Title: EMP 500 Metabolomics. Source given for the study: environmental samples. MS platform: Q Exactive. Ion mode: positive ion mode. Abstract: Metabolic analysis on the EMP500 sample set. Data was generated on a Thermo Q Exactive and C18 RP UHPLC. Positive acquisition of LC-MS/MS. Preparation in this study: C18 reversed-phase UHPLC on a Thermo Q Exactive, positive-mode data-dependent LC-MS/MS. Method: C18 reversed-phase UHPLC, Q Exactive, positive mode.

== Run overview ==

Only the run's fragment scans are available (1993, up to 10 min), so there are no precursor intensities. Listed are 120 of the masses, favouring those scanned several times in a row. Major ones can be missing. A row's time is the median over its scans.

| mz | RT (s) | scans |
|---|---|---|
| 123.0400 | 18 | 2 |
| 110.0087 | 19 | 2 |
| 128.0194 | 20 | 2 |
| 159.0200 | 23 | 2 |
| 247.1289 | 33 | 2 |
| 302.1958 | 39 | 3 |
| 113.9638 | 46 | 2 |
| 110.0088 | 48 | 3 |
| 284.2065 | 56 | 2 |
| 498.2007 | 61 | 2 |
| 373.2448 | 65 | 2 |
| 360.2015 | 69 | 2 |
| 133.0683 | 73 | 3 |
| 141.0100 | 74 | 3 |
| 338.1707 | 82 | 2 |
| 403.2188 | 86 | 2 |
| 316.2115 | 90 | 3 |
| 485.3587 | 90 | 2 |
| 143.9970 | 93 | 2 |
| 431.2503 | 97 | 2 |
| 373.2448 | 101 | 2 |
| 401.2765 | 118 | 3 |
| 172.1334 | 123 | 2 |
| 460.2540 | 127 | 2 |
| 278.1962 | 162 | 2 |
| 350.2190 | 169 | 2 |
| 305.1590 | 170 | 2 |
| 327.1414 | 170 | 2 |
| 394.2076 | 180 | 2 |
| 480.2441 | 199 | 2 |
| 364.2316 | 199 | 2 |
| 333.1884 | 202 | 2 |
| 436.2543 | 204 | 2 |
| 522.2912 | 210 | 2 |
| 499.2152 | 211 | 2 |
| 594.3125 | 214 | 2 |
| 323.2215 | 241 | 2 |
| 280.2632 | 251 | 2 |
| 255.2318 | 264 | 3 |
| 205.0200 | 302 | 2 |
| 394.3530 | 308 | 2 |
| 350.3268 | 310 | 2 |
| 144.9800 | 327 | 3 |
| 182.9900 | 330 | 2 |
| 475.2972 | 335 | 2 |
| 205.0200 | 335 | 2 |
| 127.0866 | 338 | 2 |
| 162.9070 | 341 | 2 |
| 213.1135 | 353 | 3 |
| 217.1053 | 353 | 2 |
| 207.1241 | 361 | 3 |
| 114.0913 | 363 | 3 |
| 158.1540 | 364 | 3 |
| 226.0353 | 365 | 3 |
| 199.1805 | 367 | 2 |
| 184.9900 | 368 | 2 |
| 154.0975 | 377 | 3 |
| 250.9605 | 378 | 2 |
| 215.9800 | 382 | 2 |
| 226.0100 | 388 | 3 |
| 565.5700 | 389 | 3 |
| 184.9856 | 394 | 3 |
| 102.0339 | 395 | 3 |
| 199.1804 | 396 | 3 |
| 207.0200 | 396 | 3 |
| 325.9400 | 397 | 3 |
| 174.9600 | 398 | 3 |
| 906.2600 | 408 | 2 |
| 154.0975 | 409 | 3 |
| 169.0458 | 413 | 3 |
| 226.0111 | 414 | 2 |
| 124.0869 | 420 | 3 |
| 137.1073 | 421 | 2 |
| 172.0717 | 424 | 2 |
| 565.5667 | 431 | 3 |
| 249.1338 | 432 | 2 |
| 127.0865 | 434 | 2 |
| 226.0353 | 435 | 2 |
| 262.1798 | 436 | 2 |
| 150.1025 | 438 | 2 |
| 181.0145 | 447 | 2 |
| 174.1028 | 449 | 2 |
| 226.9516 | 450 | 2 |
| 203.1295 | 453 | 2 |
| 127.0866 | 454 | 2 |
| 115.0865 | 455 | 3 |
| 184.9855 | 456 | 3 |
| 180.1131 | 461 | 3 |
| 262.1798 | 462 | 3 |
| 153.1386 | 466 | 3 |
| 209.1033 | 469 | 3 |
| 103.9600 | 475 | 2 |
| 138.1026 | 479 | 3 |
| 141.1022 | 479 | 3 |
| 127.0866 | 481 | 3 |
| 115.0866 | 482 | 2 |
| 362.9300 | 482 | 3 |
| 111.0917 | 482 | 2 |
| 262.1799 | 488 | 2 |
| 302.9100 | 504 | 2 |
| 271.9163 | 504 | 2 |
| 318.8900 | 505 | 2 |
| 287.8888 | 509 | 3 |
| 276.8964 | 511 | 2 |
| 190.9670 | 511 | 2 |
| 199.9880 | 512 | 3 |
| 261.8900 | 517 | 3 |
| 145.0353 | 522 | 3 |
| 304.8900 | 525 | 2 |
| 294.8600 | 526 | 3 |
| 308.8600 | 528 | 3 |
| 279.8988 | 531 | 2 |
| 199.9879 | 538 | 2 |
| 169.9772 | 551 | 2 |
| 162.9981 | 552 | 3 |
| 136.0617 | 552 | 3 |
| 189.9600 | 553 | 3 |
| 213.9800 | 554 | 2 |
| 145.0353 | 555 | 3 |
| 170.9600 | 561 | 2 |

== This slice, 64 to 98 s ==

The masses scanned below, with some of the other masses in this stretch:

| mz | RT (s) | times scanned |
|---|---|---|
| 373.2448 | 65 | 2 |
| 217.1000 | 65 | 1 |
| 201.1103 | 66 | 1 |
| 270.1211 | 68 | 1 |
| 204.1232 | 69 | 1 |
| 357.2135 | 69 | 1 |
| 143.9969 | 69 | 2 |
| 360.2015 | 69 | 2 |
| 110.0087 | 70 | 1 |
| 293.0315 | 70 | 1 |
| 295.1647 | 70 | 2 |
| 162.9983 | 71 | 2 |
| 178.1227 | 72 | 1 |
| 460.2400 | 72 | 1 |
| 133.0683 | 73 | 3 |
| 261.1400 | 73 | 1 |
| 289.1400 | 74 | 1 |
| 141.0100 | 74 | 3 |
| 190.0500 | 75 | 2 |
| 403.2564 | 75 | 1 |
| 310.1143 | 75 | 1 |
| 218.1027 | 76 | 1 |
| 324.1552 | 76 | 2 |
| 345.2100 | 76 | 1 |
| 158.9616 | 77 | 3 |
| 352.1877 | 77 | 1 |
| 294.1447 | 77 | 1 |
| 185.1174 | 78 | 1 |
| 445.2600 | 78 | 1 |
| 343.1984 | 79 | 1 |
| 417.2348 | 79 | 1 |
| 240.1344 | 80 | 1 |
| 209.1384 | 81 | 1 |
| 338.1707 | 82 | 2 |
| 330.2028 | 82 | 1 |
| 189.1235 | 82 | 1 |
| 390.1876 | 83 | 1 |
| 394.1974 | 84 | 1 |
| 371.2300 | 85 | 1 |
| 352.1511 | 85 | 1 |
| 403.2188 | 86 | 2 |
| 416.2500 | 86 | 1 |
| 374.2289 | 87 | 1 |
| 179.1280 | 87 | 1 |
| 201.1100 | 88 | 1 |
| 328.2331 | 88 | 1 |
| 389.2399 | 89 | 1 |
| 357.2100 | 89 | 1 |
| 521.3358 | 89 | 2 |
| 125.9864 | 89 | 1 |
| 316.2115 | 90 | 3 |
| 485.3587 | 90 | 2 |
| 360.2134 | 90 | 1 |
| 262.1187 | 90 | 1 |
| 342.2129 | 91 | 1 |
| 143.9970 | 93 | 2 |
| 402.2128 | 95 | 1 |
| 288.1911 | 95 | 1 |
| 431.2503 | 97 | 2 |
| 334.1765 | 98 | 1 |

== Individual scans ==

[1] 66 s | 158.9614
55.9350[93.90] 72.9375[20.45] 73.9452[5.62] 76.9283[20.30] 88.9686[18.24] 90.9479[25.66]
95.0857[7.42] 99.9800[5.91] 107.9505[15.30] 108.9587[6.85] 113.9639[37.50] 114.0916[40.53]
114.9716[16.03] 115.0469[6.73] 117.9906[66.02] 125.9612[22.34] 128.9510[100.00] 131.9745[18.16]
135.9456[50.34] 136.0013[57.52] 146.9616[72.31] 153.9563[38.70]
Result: Reads as salt cluster ion.

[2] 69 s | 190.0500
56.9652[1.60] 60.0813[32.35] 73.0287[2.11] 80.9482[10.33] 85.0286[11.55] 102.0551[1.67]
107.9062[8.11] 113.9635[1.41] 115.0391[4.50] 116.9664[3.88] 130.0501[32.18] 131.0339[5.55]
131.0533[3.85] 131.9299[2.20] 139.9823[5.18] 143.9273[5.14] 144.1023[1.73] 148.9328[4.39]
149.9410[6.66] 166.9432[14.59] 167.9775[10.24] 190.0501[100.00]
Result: Composition C10H8NO3+; not identified further. A better scan would help confirm this.

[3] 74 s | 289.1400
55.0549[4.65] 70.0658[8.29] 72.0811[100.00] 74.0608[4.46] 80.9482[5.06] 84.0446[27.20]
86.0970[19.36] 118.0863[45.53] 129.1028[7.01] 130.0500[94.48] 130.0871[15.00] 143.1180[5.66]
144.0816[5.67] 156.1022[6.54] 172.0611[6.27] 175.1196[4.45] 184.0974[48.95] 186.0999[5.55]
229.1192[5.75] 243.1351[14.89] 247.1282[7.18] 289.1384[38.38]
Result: Likely formula C12H20N2O6 ([M+H]+, ion C12H21N2O6+). Class: Carboxylic acids and derivatives.
Peak formulas, by exact mass:
  289.1384: C12H21N2O6+ (precursor)
  247.1282: C10H19N2O5+ (loss of C2H2O)
  243.1351: C11H19N2O4+ (loss of CH2O2)
  229.1192: C10H17N2O4+ (loss of C2H4O2)
  184.0974: C9H14NO3+
  172.0611: C7H10NO4+
  156.1022: C8H14NO2+
  144.0816: C10H10N+
  143.1180: C7H15N2O+
  130.0871: C6H12NO2+
  130.0500: C5H8NO3+
  129.1028: C6H13N2O+
  118.0863: C5H12NO2+
  86.0970: C5H12N+
  84.0446: C4H6NO+
  74.0608: C3H8NO+
  72.0811: C4H10N+
  70.0658: C4H8N+
  55.0549: C4H7+
Ranked candidates for C12H20N2O6 [M+H]+:
  CC(=O)NC(CCC(=O)NC(C(=O)O)C(C)C)C(=O)O (in silico), p=0.22
  none of these, p=0.78

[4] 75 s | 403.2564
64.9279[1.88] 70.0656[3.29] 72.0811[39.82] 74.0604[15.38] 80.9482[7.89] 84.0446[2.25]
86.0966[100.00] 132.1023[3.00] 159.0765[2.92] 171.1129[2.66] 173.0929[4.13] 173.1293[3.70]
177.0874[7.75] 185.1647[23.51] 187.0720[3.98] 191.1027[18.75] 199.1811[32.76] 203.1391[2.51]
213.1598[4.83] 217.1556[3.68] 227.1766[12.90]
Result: Likely formula C18H34N4O6 ([M+H]+, ion C18H35N4O6+).
Peak formulas, by exact mass:
  227.1766: C12H23N2O2+
  213.1598: C11H21N2O2+
  199.1811: C11H23N2O+
  191.1027: C7H15N2O4+
  185.1647: C10H21N2O+
  177.0874: C6H13N2O4+
  173.0929: C7H13N2O3+
  86.0966: C5H12N+
  74.0604: C3H8NO+
  72.0811: C4H10N+

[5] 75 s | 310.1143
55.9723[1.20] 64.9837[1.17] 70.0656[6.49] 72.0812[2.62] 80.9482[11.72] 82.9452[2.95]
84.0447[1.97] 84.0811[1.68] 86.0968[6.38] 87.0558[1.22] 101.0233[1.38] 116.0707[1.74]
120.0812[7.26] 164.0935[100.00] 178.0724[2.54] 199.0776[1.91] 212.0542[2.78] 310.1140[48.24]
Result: Low-mass fragments fit 86.0968 C5H12N+, 70.0656 C4H8N+. No formula scored well. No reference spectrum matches.

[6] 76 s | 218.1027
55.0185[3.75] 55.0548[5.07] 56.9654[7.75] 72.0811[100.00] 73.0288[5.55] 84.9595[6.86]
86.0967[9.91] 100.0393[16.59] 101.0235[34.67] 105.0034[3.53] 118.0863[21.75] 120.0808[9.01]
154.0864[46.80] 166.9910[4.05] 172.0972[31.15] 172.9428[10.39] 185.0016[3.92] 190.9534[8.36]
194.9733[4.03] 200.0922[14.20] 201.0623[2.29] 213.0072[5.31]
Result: Likely 2-(3-carboxypropanoylamino)-3-methylbutanoic acid, CC(C)C(NC(=O)CCC(=O)O)C(=O)O (C9H15NO5, [M+H]+).
Peak formulas, by exact mass:
  200.0922: C9H14NO4+ (loss of H2O)
  172.0972: C8H14NO3+ (loss of CH2O2)
  154.0864: C8H12NO2+ (loss of CH2O2 + H2O)
  120.0808: C8H10N+
  118.0863: C5H12NO2+ from *NC(C(=O)O)C(C)C
  101.0235: C4H5O3+ from *C(=O)CCC(=O)O
  100.0393: C4H6NO2+
  86.0967: C5H12N+
  73.0288: C3H5O2+
  72.0811: C4H10N+ valine immonium
  55.0548: C4H7+
Ranked candidates for C9H15NO5 [M+H]+:
  2-(3-carboxypropanoylamino)-3-methylbutanoic acid, CC(C)C(NC(=O)CCC(=O)O)C(=O)O, p=0.71
  none of these, p=0.29

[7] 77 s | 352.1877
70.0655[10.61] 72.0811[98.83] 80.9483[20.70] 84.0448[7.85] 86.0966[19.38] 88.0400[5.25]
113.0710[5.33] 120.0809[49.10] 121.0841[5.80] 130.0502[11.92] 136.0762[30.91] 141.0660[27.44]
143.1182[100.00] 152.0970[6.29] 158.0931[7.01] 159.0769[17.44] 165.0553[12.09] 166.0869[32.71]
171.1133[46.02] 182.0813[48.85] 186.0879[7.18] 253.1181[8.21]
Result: Likely formula C17H25N3O5 ([M+H]+, ion C17H26N3O5+). Class: Polypeptides.
Peak formulas, by exact mass:
  253.1181: C12H17N2O4+ (loss of C5H9NO)
  186.0879: C7H12N3O3+
  182.0813: C9H12NO3+
  171.1133: C8H15N2O2+
  166.0869: C9H12NO2+
  165.0553: C9H9O3+
  159.0769: C6H11N2O3+
  158.0931: C6H12N3O2+
  143.1182: C7H15N2O+
  141.0660: C6H9N2O2+
  136.0762: C8H10NO+
  130.0502: C5H8NO3+
  120.0809: C8H10N+
  113.0710: C5H9N2O+
  88.0400: C3H6NO2+
  86.0966: C5H12N+
  84.0448: C4H6NO+
  72.0811: C4H10N+
  70.0655: C4H8N+
Ranked candidates for C17H25N3O5 [M+H]+:
  Ala-Val-Tyr, CC(N)C(=O)NC(C(=O)NC(Cc1ccc(O)cc1)C(=O)O)C(C)C, p=0.51
  Val-Ala-Tyr, CC(NC(=O)C(N)C(C)C)C(=O)NC(Cc1ccc(O)cc1)C(=O)O, p=0.10
  Gly-Leu-Tyr, CC(C)CC(NC(=O)CN)C(=O)NC(Cc1ccc(O)cc1)C(=O)O, p=0.08
  none of these, p=0.31

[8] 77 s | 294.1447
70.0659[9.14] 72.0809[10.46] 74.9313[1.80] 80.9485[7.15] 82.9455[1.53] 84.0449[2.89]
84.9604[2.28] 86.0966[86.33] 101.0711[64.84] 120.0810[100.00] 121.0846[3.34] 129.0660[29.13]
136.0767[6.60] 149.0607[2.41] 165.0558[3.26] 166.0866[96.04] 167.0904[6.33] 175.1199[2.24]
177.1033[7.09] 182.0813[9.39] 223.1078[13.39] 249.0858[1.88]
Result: Likely formula C14H19N3O4 ([M+H]+, ion C14H20N3O4+). Class: Carboxylic acids and derivatives.
Peak formulas, by exact mass:
  223.1078: C11H15N2O3+ (loss of C3H5NO)
  182.0813: C9H12NO3+
  177.1033: C10H13N2O+
  166.0866: C9H12NO2+
  136.0767: C8H10NO+
  129.0660: C5H9N2O2+
  120.0810: C8H10N+
  101.0711: C4H9N2O+
  86.0966: C5H12N+
  72.0809: C4H10N+
  70.0659: C4H8N+

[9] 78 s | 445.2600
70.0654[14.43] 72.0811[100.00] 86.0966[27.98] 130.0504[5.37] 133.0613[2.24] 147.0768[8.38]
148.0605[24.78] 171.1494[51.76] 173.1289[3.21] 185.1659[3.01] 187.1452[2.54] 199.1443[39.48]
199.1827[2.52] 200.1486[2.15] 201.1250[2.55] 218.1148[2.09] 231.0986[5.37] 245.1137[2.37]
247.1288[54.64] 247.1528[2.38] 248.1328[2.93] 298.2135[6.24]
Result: Best ion formula, uncertain: C27H33N4O2+.
Peak formulas, by exact mass:
  199.1443: C10H19N2O2+
  171.1494: C9H19N2O+
  86.0966: C5H12N+
  72.0811: C4H10N+
  70.0654: C4H8N+

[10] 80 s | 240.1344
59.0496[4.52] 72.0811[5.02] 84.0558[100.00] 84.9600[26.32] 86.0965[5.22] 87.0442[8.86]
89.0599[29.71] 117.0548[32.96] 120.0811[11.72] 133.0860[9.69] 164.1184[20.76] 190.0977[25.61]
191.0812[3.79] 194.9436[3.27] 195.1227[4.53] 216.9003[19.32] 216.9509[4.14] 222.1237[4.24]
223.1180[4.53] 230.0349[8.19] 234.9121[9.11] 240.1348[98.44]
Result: Likely formula C11H17N3O3 ([M+H]+, ion C11H18N3O3+).
Peak formulas, by exact mass:
  240.1348: C11H18N3O3+ (precursor)
  222.1237: C11H16N3O2+ (loss of H2O)
  190.0977: C10H12N3O+
  164.1184: C9H14N3+ (loss of C2H4O3)
  120.0811: C8H10N+
  117.0548: C5H9O3+
  87.0442: C4H7O2+
  86.0965: C5H12N+
  84.0558: C3H6N3+
  72.0811: C4H10N+
  59.0496: C3H7O+

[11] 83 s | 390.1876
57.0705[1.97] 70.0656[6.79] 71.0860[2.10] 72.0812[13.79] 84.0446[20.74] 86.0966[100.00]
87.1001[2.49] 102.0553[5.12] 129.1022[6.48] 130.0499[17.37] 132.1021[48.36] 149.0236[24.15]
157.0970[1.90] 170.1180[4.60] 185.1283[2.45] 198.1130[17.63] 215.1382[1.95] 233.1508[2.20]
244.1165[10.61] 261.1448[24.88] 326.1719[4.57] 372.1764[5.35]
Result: Likely formula C16H27N3O8 ([M+H]+, ion C16H28N3O8+). Class: Carboxylic acids and derivatives.
Peak formulas, by exact mass:
  372.1764: C16H26N3O7+ (loss of H2O)
  326.1719: C15H24N3O5+ (loss of CH2O2 + H2O)
  261.1448: C11H21N2O5+
  198.1130: C10H16NO3+
  170.1180: C9H16NO2+
  149.0236: C8H5O3+
  132.1021: C6H14NO2+
  130.0499: C5H8NO3+
  129.1022: C6H13N2O+
  102.0553: C4H8NO2+
  86.0966: C5H12N+
  84.0446: C4H6NO+
  72.0812: C4H10N+
  70.0656: C4H8N+
Ranked candidates for C16H27N3O8 [M+H]+:
  CC(C)CC(NC(=O)CCC(N)C(=O)O)C(=O)NC(CCC(=O)O)C(=O)O, p=0.23
  CC(C)CC(NC(=O)CCC(NC(=O)CCC(N)C(=O)O)C(=O)O)C(=O)O (in silico), p=0.16
  none of these, p=0.61

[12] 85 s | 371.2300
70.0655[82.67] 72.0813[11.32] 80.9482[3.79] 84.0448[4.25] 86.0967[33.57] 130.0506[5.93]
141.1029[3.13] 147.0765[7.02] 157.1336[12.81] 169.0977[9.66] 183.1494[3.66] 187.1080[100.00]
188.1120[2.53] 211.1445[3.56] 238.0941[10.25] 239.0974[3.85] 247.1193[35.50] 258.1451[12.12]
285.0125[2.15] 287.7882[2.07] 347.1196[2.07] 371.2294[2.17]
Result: Likely formula C17H30N4O5 ([M+H]+, ion C17H31N4O5+). Class: Polypeptides.
Peak formulas, by exact mass:
  371.2294: C17H31N4O5+ (precursor)
  258.1451: C11H20N3O4+
  247.1193: C14H17NO3+•
  238.0941: C11H14N2O4+•
  187.1080: C8H15N2O3+
  169.0977: C8H13N2O2+
  157.1336: C8H17N2O+
  147.0765: C5H11N2O3+
  130.0506: C5H8NO3+
  86.0967: C5H12N+
  84.0448: C4H6NO+
  72.0813: C4H10N+
  70.0655: C4H8N+

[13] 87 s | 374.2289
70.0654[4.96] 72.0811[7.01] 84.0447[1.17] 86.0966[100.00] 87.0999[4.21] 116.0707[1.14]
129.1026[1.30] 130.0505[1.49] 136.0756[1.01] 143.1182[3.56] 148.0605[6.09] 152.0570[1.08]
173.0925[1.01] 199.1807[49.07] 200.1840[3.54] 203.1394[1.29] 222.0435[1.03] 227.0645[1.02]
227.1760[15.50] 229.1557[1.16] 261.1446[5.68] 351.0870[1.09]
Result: [M+H]+ of C17H31N3O6; a weak lead is Ile-Ile-Glu, CCC(C)C(N)C(=O)NC(C(=O)NC(CCC(=O)O)C(=O)O)C(C)CC or something close to it.
Peak formulas, by exact mass:
  261.1446: C11H21N2O5+
  227.1760: C12H23N2O2+
  199.1807: C11H23N2O+
  148.0605: C5H10NO4+
  86.0966: C5H12N+
  72.0811: C4H10N+
  70.0654: C4H8N+
Ranked candidates for C17H31N3O6 [M+H]+:
  Ile-Ile-Glu, CCC(C)C(N)C(=O)NC(C(=O)NC(CCC(=O)O)C(=O)O)C(C)CC, p=0.16
  Leu-Leu-Glu, CC(C)CC(N)C(=O)NC(CC(C)C)C(=O)NC(CCC(=O)O)C(=O)O, p=0.10
  Ile-Leu-Glu, CCC(C)C(N)C(=O)NC(CC(C)C)C(=O)NC(CCC(=O)O)C(=O)O, p=0.07
  Leu-Ile-Glu, CCC(C)C(NC(=O)C(N)CC(C)C)C(=O)NC(CCC(=O)O)C(=O)O, p=0.05
  none of these, p=0.62

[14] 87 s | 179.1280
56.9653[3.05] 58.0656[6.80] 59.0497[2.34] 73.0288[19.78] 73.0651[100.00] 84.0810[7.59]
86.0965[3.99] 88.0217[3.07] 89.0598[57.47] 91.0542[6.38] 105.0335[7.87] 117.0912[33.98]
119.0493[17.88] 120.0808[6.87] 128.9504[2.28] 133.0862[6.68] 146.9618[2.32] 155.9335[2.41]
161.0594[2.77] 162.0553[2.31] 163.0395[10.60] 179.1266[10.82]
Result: [M+H]+ of C8H18O4; a weak lead is 2-[2-(2-Ethoxyethoxy)ethoxy]ethanol, CCOCCOCCOCCO or something close to it. Class: Organooxygen compounds.
Peak formulas, by exact mass:
  179.1266: C8H19O4+ (precursor)
  133.0862: C6H13O3+ (loss of C2H6O)
  117.0912: C6H13O2+ (loss of C2H6O2)
  91.0542: C7H7+
  89.0598: C4H9O2+ (loss of C4H10O2)
  73.0651: C4H9O+
  73.0288: C3H5O2+
Ranked candidates for C8H18O4 [M+H]+:
  2-[2-(2-Ethoxyethoxy)ethoxy]ethanol, CCOCCOCCOCCO, p=0.41
  none of these, p=0.59

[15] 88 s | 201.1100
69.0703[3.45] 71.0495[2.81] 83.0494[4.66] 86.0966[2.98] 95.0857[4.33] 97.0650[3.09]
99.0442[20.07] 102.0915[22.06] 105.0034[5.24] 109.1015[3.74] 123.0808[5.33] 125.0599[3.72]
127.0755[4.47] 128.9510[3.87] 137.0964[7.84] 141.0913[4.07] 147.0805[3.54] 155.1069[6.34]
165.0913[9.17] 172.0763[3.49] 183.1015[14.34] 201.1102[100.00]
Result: Elutes with scan 14, and together they fit one molecule, C8H18O4, as [M+H]+ there and [M+Na]+ here. Going by this scan only: No formula scored well. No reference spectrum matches.

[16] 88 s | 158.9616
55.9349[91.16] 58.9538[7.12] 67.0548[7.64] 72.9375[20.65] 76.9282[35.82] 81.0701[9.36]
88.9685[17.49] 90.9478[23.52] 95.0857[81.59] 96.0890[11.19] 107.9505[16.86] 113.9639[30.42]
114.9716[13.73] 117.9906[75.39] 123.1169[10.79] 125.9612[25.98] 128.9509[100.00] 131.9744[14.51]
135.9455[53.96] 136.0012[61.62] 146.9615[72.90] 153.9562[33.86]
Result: Reads as salt cluster ion.

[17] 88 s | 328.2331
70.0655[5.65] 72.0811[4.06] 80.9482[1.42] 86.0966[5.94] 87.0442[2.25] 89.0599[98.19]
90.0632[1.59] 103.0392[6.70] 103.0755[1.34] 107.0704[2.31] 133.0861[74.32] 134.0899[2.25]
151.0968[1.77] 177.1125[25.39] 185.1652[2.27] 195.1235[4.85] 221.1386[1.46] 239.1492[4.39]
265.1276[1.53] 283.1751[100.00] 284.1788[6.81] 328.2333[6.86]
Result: [M+NH4]+ of C14H30O7; best candidate, uncertain: CCOCCOCCOCCOCCOCCOCCO. Class: Organooxygen compounds.
Peak formulas, by exact mass:
  328.2333: C14H34NO7+ (precursor)
  283.1751: C12H27O7+ (loss of C2H7N)
  239.1492: C10H23O6+ (loss of C4H11NO)
  195.1235: C8H19O5+
  177.1125: C8H17O4+
  133.0861: C6H13O3+
  103.0392: C4H7O3+
  89.0599: C4H9O2+
Ranked candidates for C14H30O7 [M+NH4]+:
  CCOCCOCCOCCOCCOCCOCCO, p=0.62
  none of these, p=0.38

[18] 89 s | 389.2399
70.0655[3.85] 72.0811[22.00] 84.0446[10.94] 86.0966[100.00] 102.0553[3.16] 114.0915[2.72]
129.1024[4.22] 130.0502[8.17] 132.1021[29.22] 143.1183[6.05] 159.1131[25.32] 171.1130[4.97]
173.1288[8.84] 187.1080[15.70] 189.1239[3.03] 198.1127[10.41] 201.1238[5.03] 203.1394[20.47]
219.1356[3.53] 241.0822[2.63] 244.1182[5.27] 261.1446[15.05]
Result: Likely formula C17H32N4O6 ([M+H]+, ion C17H33N4O6+).
Peak formulas, by exact mass:
  261.1446: C11H21N2O5+
  244.1182: C11H18NO5+
  203.1394: C9H19N2O3+
  201.1238: C9H17N2O3+
  198.1127: C10H16NO3+
  187.1080: C8H15N2O3+
  173.1288: C8H17N2O2+
  171.1130: C8H15N2O2+
  159.1131: C7H15N2O2+
  143.1183: C7H15N2O+
  132.1021: C6H14NO2+
  130.0502: C5H8NO3+
  129.1024: C6H13N2O+
  86.0966: C5H12N+
  84.0446: C4H6NO+
  72.0811: C4H10N+

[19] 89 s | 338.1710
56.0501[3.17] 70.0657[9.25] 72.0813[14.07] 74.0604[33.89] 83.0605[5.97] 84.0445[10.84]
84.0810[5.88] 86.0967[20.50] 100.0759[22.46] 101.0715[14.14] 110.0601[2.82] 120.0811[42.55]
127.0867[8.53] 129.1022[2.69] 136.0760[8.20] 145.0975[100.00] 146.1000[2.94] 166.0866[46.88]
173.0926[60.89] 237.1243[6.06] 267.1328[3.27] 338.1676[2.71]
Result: [M+H]+ of C16H23N3O5; a weak lead is Thr-Ala-Phe, CC(NC(=O)C(N)C(C)O)C(=O)NC(Cc1ccccc1)C(=O)O or something close to it.
Peak formulas, by exact mass:
  338.1676: C16H24N3O5+ (precursor)
  237.1243: C12H17N2O3+
  173.0926: C7H13N2O3+
  166.0866: C9H12NO2+
  145.0975: C6H13N2O2+
  136.0760: C8H10NO+
  127.0867: C6H11N2O+
  120.0811: C8H10N+
  101.0715: C4H9N2O+
  100.0759: C5H10NO+
  86.0967: C5H12N+
  84.0810: C5H10N+
  84.0445: C4H6NO+
  83.0605: C4H7N2+
  74.0604: C3H8NO+
  72.0813: C4H10N+
  70.0657: C4H8N+
Ranked candidates for C16H23N3O5 [M+H]+:
  Thr-Ala-Phe, CC(NC(=O)C(N)C(C)O)C(=O)NC(Cc1ccccc1)C(=O)O, p=0.27
  Ala-Thr-Phe, CC(N)C(=O)NC(C(=O)NC(Cc1ccccc1)C(=O)O)C(C)O, p=0.05
  none of these, p=0.68

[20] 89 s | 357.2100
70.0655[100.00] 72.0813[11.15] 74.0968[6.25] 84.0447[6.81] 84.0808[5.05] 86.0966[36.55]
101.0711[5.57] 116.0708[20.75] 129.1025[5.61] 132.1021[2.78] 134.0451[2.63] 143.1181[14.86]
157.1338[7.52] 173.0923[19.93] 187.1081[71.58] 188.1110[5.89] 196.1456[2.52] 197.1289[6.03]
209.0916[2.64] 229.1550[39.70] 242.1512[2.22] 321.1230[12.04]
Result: Low-mass fragments fit 173.0923 C7H13N2O3+, 129.1025 C6H13N2O+, 116.0708 C5H10NO2+, 101.0711 C4H9N2O+, 86.0966 C5H12N+, 84.0808 C5H10N+, 84.0447 C4H6NO+, 74.0968 C4H12N+, 72.0813 C4H10N+, 70.0655 C4H8N+. Possible markers: 86.0966 (leucine or isoleucine immonium), 70.0655 (proline immonium). No formula scored well. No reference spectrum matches.

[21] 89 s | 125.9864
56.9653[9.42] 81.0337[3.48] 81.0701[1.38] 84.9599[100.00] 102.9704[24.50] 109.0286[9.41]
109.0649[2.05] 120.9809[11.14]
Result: Probably not a sample metabolite as such: calcium adduct ion, CaC3H4NO2+.

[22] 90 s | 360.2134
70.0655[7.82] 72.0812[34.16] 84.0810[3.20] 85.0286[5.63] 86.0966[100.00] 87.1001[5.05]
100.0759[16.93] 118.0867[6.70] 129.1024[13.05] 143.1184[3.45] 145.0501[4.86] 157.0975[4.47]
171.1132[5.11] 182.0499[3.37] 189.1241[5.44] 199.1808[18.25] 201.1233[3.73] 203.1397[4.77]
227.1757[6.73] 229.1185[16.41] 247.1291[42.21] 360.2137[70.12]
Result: Level 3: related to the [M+H]+ ion of Leu-Glu, CC(C)CC(N)C(=O)NC(CCC(=O)O)C(=O)O, with +C5H9NO (+99.0684 Da). Likely C16H29N3O6, observed as [M+H]+. The scaffold is a hypothesis.
Peak formulas, by exact mass:
  360.2137: C16H30N3O6+ (precursor)
  247.1291: C10H19N2O5+
  229.1185: C10H17N2O4+
  201.1233: C9H17N2O3+
  171.1132: C8H15N2O2+
  143.1184: C7H15N2O+
  129.1024: C6H13N2O+
  118.0867: C5H12NO2+
  100.0759: C5H10NO+
  86.0966: C5H12N+
  85.0286: C4H5O2+
  84.0810: C5H10N+
  72.0812: C4H10N+
  70.0655: C4H8N+

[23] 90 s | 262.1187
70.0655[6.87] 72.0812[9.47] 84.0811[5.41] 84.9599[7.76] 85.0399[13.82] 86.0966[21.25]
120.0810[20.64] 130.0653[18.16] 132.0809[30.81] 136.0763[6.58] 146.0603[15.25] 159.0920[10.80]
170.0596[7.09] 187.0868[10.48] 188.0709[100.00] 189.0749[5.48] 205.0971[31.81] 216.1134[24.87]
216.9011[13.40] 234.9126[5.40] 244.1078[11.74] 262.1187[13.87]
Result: [M+H]+ of C13H15N3O3; a weak lead is Glycyl-tryptophan, NCC(=O)NC(Cc1c[nH]c2ccccc12)C(=O)O or something close to it. Class: Carboxylic acids and derivatives.
Peak formulas, by exact mass:
  262.1187: C13H16N3O3+ (precursor)
  244.1078: C13H14N3O2+ (loss of H2O)
  216.1134: C12H14N3O+ (loss of CH2O2)
  205.0971: C11H13N2O2+ (loss of C2H3NO)
  188.0709: C11H10NO2+ (loss of C2H6N2O)
  187.0868: C11H11N2O+ (loss of C2H5NO2)
  170.0596: C11H8NO+ (loss of C2H8N2O2)
  159.0920: C10H11N2+
  146.0603: C9H8NO+
  136.0763: C8H10NO+
  132.0809: C9H10N+
  130.0653: C9H8N+
  120.0810: C8H10N+
  86.0966: C5H12N+
  85.0399: C3H5N2O+
  84.0811: C5H10N+
  72.0812: C4H10N+
  70.0655: C4H8N+

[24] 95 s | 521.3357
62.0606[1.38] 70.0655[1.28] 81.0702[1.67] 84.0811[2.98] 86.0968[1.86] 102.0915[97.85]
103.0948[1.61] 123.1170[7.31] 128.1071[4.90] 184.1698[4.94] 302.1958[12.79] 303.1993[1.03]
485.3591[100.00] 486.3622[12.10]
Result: Neutral losses: HCl to 485.3591. Low-mass fragments fit 123.1170 C9H15+. No formula scored well. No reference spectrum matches.

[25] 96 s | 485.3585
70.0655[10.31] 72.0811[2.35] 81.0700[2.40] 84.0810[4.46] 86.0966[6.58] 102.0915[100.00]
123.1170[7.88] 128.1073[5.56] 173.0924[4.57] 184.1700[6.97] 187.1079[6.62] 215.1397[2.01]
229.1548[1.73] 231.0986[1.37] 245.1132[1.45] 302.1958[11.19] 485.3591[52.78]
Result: Likely CC1(C)CC(OC(=O)CCC(=O)OC2CC(C)(C)N(CCO)C(C)(C)C2)CC(C)(C)N1CCO (C26H48N2O6, [M+H]+). Class: Piperidines.
Peak formulas, by exact mass:
  485.3591: C26H49N2O6+ (precursor)
  302.1958: C15H28NO5+ from *OC(=O)CCC(=O)OC1CC(C)(C)N(CCO)C(C)(C)C1
  187.1079: C8H15N2O3+
  184.1700: C11H22NO+ from *C1CC(C)(C)N(CCO)C(C)(C)C1
  173.0924: C7H13N2O3+
  128.1073: C7H14NO+
  123.1170: C9H15+
  102.0915: C5H12NO+
  86.0966: C5H12N+
  84.0810: C5H10N+ tetrahydropyridinium (piperidine type)
  70.0655: C4H8N+
Ranked candidates for C26H48N2O6 [M+H]+:
  CC1(C)CC(OC(=O)CCC(=O)OC2CC(C)(C)N(CCO)C(C)(C)C2)CC(C)(C)N1CCO, p=0.71
  CCON1C(C)(C)CC(OC(=O)CCC(=O)OC2CC(C)(C)N(OCC)C(C)(C)C2)CC1(C)C, p=0.04
  none of these, p=0.25

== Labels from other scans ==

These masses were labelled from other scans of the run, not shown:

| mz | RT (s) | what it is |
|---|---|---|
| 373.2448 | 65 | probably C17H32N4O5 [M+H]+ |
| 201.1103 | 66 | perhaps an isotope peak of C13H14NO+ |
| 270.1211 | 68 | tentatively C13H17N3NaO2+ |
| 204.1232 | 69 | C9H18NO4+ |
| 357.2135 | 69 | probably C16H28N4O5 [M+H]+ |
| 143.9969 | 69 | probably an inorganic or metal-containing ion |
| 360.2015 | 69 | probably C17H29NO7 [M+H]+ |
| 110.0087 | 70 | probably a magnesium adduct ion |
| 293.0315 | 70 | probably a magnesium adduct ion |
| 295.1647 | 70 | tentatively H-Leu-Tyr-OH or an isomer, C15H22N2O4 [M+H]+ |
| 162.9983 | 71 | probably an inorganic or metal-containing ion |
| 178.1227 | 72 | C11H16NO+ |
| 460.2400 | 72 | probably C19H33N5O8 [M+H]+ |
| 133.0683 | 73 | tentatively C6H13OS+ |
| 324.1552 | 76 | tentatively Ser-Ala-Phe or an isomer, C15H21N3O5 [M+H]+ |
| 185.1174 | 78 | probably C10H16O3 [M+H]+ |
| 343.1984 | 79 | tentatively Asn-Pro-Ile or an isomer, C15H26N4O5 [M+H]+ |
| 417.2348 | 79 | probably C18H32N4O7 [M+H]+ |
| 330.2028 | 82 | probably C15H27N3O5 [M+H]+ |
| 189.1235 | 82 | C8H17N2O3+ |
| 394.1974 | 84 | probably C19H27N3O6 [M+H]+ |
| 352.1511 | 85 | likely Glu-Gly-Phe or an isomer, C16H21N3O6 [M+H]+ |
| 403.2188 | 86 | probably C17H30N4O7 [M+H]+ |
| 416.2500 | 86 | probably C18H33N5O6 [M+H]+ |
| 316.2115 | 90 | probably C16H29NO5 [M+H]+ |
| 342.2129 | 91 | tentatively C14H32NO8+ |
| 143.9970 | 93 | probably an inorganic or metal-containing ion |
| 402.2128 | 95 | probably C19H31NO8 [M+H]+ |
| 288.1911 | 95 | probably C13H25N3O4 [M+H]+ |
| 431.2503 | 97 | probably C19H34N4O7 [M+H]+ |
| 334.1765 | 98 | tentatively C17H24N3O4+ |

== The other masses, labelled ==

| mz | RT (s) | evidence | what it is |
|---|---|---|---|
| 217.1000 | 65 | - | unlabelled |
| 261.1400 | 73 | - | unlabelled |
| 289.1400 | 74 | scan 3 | probably C12H20N2O6 [M+H]+ |
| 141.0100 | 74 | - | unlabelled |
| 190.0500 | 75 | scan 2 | probably C10H8NO3+ |
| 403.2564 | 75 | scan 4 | probably C18H34N4O6 [M+H]+ |
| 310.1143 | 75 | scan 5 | unlabelled |
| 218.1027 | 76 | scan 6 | likely 2-(3-carboxypropanoylamino)-3-methylbutanoic acid, C9H15NO5 [M+H]+ |
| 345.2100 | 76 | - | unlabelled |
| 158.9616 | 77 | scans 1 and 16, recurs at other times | probably a salt cluster ion (perhaps background, or a peak's tail) |
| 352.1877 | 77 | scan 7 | probably C17H25N3O5 [M+H]+ |
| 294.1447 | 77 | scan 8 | probably C14H19N3O4 [M+H]+ |
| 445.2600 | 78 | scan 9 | tentatively C27H33N4O2+ |
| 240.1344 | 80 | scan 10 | probably C11H17N3O3 [M+H]+ |
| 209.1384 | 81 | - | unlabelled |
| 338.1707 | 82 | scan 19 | tentatively Thr-Ala-Phe or an isomer, C16H23N3O5 [M+H]+ |
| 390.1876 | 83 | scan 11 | probably C16H27N3O8 [M+H]+ |
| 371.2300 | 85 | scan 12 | probably C17H30N4O5 [M+H]+ |
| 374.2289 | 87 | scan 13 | tentatively Ile-Ile-Glu or an isomer, C17H31N3O6 [M+H]+ |
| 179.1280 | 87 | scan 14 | tentatively 2-[2-(2-Ethoxyethoxy)ethoxy]ethanol or an isomer, C8H18O4 [M+H]+, usually a lab contaminant |
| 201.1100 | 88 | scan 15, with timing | probably [M+Na]+ of the molecule that gives 179.1280 (tentatively 2-[2-(2-Ethoxyethoxy)ethoxy]ethanol or an isomer), usually a lab contaminant |
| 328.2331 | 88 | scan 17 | tentatively CCOCCOCCOCCOCCOCCOCCO, C14H30O7 [M+NH4]+, usually a lab contaminant |
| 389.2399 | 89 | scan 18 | probably C17H32N4O6 [M+H]+ |
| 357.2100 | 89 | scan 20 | unlabelled |
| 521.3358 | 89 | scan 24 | unlabelled |
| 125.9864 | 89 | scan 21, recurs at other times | probably a calcium adduct ion (perhaps background, or a peak's tail) |
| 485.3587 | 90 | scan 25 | likely CC1(C)CC(OC(=O)CCC(=O)OC2CC(C)(C)N(CCO)C(C)(C)C2)CC(C)(C)N1CCO, C26H48N2O6 [M+H]+, usually a lab contaminant |
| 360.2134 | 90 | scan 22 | probably C16H29N3O6 [M+H]+ |
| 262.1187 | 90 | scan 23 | tentatively Glycyl-tryptophan or an isomer, C13H15N3O3 [M+H]+ |

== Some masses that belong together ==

- At 87 s, 2 masses probably come from one molecule, tentatively 2-[2-(2-Ethoxyethoxy)ethoxy]ethanol or an isomer (C8H18O4), usually a lab contaminant: 179.1280 [M+H]+ and 201.1100 [M+Na]+.